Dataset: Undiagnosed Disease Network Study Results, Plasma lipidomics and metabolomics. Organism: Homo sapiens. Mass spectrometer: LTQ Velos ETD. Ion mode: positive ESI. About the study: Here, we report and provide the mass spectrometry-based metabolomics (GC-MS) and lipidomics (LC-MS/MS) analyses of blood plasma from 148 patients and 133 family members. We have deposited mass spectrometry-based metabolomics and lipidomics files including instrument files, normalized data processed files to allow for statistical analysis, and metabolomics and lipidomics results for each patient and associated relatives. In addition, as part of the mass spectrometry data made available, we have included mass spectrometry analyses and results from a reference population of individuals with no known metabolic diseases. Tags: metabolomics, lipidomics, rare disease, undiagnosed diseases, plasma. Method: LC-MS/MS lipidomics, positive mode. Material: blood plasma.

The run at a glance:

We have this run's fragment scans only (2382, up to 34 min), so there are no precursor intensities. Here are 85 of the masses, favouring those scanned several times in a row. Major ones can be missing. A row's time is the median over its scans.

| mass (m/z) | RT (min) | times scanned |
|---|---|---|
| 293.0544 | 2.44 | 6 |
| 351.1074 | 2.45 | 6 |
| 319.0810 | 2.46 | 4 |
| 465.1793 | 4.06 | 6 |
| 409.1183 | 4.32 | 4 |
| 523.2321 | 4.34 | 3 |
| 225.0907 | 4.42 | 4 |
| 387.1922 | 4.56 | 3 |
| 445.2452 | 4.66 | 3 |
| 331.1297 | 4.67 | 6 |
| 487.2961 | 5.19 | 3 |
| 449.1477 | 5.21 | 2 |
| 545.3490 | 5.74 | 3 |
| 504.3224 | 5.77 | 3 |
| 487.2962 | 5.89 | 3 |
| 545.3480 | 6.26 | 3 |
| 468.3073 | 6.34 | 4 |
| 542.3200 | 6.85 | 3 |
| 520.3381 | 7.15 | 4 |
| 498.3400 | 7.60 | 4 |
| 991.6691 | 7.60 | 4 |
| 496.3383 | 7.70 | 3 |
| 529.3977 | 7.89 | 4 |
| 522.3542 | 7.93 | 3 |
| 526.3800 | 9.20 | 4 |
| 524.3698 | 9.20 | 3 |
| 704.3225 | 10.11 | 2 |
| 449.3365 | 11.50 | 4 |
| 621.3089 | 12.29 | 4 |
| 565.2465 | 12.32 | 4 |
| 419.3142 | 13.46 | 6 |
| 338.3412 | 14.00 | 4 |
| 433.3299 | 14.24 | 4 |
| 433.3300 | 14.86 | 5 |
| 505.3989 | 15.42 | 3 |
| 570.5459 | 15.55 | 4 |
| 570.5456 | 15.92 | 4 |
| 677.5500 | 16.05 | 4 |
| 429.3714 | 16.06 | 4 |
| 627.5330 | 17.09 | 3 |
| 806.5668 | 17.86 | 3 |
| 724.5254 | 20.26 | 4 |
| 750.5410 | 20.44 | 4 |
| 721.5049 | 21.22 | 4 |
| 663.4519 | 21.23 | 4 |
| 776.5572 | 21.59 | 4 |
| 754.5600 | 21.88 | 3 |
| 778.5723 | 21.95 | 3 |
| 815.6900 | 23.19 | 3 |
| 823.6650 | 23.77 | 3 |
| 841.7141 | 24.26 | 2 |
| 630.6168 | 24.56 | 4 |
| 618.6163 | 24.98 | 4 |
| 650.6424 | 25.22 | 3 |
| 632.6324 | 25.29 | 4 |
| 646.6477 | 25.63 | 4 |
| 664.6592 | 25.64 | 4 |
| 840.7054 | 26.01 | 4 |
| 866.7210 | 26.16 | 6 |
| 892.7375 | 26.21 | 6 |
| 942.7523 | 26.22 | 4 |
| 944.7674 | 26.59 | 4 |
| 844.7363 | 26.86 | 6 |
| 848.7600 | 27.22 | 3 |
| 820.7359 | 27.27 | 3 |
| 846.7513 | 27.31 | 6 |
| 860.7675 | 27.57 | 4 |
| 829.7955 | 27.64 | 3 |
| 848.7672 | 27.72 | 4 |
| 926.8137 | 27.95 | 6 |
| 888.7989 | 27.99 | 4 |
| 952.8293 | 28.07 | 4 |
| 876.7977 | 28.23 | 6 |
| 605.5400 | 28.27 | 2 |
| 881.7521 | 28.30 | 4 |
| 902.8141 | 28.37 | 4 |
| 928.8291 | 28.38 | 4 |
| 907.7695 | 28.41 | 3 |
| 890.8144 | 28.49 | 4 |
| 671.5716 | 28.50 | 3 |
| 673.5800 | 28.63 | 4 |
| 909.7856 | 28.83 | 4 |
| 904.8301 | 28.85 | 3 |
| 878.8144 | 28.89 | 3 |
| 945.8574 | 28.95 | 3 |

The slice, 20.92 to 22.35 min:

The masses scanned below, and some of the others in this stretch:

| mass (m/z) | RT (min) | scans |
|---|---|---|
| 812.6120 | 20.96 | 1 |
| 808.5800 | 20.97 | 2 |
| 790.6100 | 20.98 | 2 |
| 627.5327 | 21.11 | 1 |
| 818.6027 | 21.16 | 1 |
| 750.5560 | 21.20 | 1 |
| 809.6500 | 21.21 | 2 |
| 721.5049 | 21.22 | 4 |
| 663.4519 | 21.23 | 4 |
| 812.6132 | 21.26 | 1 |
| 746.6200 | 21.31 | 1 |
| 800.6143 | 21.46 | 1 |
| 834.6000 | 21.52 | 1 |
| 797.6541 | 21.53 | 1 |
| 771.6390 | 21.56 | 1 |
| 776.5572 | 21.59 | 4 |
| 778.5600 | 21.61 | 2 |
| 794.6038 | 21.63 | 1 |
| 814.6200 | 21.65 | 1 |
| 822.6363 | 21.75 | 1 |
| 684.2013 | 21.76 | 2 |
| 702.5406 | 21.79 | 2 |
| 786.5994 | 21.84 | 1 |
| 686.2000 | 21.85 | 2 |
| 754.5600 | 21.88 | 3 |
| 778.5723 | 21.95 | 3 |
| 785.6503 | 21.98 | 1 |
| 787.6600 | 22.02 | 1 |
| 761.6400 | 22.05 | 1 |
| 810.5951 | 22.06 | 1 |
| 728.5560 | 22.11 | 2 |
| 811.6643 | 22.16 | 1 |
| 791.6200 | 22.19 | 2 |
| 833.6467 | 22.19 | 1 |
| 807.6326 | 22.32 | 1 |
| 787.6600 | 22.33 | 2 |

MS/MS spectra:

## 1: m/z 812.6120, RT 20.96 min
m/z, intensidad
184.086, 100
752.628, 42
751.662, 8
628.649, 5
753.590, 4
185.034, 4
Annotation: C46H87NO8P+; most likely C46H86NO8P as [M+H]+. No structure assigned. This scan alone may not settle the call.

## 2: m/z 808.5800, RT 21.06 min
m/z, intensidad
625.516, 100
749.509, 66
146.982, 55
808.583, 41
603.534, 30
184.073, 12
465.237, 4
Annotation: Tentative composition C44H84NNaO8P+. Class: Glycerophospholipids.
Peak assignments:
146.982 C2H5NaO4P+
603.534 C39H71O4+
749.509 C41H75NaO8P+ loss of C3H9N
808.583 C44H84NNaO8P+ (precursor)

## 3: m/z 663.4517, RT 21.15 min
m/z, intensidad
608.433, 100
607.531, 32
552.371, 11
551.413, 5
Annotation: Likely Tris(2,4-di-tert-butylphenyl)phosphate, CC(C)(C)c1ccc(OP(=O)(Oc2ccc(C(C)(C)C)cc2C(C)(C)C)Oc2ccc(C(C)(C)C)cc2C(C)(C)C)c(C(C)(C)C)c1 (C42H63O4P, [M+H]+). Class: Organic phosphoric acids and derivatives. This scan alone may not settle the call.
Peak assignments:
552.371 C35H53O3P+•
608.433 C39H61O3P+•
Possible structures for C42H63O4P [M+H]+ (probability):
Tris(2,4-di-tert-butylphenyl)phosphate, CC(C)(C)c1ccc(OP(=O)(Oc2ccc(C(C)(C)C)cc2C(C)(C)C)Oc2ccc(C(C)(C)C)cc2C(C)(C)C)c(C(C)(C)C)c1: 77%
none of these: 23%

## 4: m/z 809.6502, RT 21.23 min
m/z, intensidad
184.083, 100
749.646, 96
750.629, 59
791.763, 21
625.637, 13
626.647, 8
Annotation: Tentative composition C47H90N2O6P+. This scan alone may not settle the call.
Peak assignments:
625.637 C43H81N2+ loss of C4H9O6P
749.646 C46H88NO4P+•
750.629 C46H87O5P+•

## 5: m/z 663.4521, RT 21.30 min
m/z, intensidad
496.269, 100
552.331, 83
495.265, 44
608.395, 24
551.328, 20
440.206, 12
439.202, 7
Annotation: Likely Tris(2,4-di-tert-butylphenyl)phosphate, CC(C)(C)c1ccc(OP(=O)(Oc2ccc(C(C)(C)C)cc2C(C)(C)C)Oc2ccc(C(C)(C)C)cc2C(C)(C)C)c(C(C)(C)C)c1 (C42H63O4P, [M+H]+).

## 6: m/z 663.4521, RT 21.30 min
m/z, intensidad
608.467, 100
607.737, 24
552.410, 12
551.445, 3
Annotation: Composition C42H64O4P+; not identified further. This scan alone may not settle the call. Much of the strong signal is not assigned to this ion.

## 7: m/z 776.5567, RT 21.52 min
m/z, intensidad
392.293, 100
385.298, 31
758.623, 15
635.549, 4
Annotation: Tentative composition C45H79NO7P+.
Peak assignments:
385.298 C25H39NO2+•
392.293 C27H38NO+

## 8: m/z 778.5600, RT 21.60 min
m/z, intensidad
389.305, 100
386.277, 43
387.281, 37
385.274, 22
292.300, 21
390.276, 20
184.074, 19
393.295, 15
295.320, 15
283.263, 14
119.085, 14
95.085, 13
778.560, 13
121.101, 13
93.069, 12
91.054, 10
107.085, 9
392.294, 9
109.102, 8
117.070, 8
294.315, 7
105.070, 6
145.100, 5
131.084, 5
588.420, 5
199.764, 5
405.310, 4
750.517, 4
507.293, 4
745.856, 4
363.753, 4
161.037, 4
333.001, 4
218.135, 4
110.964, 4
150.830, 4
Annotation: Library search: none. No formula scored well. Low-mass fragments fit 121.101 C9H13+, 119.085 C9H11+, 117.070 C9H9+, 107.085 C8H11+, 95.085 C7H11+, 93.069 C7H9+, 91.054 C7H7+.

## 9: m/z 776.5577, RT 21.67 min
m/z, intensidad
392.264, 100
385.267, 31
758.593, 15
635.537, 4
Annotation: Tentative composition C45H79NO7P+.

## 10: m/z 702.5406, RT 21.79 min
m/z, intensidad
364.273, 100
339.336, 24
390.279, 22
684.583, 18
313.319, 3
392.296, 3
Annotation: Composition C39H77NO7P+; not identified further. Class: Glycerophospholipids. This scan alone may not settle the call.

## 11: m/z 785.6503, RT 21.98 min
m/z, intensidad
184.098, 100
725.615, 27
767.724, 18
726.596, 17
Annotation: Tentative composition C45H90N2O6P+. This scan alone may not settle the call.

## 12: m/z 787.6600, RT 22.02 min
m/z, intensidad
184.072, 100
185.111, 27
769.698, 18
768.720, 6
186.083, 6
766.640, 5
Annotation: A weak lead: SM 40:2;O2, C45H89N2O6P, [M+H]+. What was isolated is the M+2 isotope of that ion.

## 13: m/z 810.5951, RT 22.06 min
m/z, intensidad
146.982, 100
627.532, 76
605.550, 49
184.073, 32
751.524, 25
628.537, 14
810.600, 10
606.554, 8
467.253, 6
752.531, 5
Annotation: Composition C44H86NNaO8P+; not identified further. This scan alone may not settle the call.
Peak assignments:
146.982 C2H5NaO4P+
467.253 C23H41NaO6P+
605.550 C39H73O4+
751.524 C41H77NaO8P+ loss of C3H9N
810.600 C44H86NNaO8P+ (precursor)

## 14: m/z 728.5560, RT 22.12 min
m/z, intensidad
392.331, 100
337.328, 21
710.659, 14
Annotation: Tentative composition C41H79NO7P+. This scan alone may not settle the call.
Peak assignments:
392.331 C28H42N+

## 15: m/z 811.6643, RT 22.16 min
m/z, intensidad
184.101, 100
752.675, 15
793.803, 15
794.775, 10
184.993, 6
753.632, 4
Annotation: Likely the lipid SM 42:3;O2 (C47H91N2O6P, [M+H]+). This scan alone may not settle the call.

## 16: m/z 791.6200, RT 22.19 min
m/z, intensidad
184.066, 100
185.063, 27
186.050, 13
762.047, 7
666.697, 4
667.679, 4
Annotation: Tentative composition C47H84NO8+. What was isolated is the M+1 isotope of that ion.

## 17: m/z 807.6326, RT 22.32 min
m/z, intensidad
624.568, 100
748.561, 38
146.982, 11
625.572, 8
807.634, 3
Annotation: A weak lead: SM 40:2;O2, C45H89N2O6P, [M+Na]+.
Peak assignments:
146.982 C2H5NaO4P+
624.568 C40H75NNaO2+ loss of C5H14NO4P
748.561 C42H80NNaO6P+ loss of C3H9N
807.634 C45H89N2NaO6P+ (precursor)

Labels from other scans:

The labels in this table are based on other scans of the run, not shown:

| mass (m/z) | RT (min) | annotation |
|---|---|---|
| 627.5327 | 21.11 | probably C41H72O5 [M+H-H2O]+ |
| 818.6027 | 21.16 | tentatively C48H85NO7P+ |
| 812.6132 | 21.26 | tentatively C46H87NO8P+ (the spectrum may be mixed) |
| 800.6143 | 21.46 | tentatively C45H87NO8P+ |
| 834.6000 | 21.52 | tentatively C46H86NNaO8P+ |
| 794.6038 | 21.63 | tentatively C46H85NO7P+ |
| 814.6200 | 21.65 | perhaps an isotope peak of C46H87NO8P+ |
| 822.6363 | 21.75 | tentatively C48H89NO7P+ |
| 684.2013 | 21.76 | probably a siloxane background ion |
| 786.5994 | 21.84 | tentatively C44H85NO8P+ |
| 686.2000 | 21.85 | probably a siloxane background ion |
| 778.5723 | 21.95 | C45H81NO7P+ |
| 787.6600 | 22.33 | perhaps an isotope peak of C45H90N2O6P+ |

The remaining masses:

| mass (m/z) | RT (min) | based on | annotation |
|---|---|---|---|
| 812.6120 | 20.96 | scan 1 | probably C46H86NO8P [M+H]+ |
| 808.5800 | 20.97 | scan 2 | tentatively C44H84NNaO8P+ |
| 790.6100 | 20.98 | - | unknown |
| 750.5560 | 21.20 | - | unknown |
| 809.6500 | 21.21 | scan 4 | tentatively C47H90N2O6P+ |
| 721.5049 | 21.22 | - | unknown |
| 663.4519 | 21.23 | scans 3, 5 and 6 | likely Tris(2,4-di-tert-butylphenyl)phosphate, C42H63O4P [M+H]+, usually a lab contaminant |
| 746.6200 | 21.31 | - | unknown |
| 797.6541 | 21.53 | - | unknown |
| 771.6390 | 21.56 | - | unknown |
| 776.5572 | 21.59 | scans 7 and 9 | tentatively C45H79NO7P+ |
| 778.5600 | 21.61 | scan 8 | unknown |
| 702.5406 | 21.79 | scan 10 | probably C39H77NO7P+ |
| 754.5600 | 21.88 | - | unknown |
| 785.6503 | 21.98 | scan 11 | tentatively C45H90N2O6P+ |
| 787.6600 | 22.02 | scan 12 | perhaps an isotope peak of C45H90N2O6P+ |
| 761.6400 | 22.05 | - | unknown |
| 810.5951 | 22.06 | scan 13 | probably C44H86NNaO8P+ |
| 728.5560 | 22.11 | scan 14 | tentatively C41H79NO7P+ |
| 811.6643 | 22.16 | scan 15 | likely SM 42:3;O2, C47H91N2O6P [M+H]+ |
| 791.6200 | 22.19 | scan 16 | perhaps an isotope peak of C47H84NO8+ |
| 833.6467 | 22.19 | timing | probably [M+Na]+ of the molecule that gives 811.6643 (likely SM 42:3;O2) |
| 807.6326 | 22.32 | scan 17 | tentatively SM 40:2;O2, C45H89N2O6P [M+Na]+ |

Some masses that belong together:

- At 22.16 min, 2 masses probably come from one molecule, likely SM 42:3;O2 (C47H91N2O6P): 811.6643 [M+H]+ and 833.6467 [M+Na]+.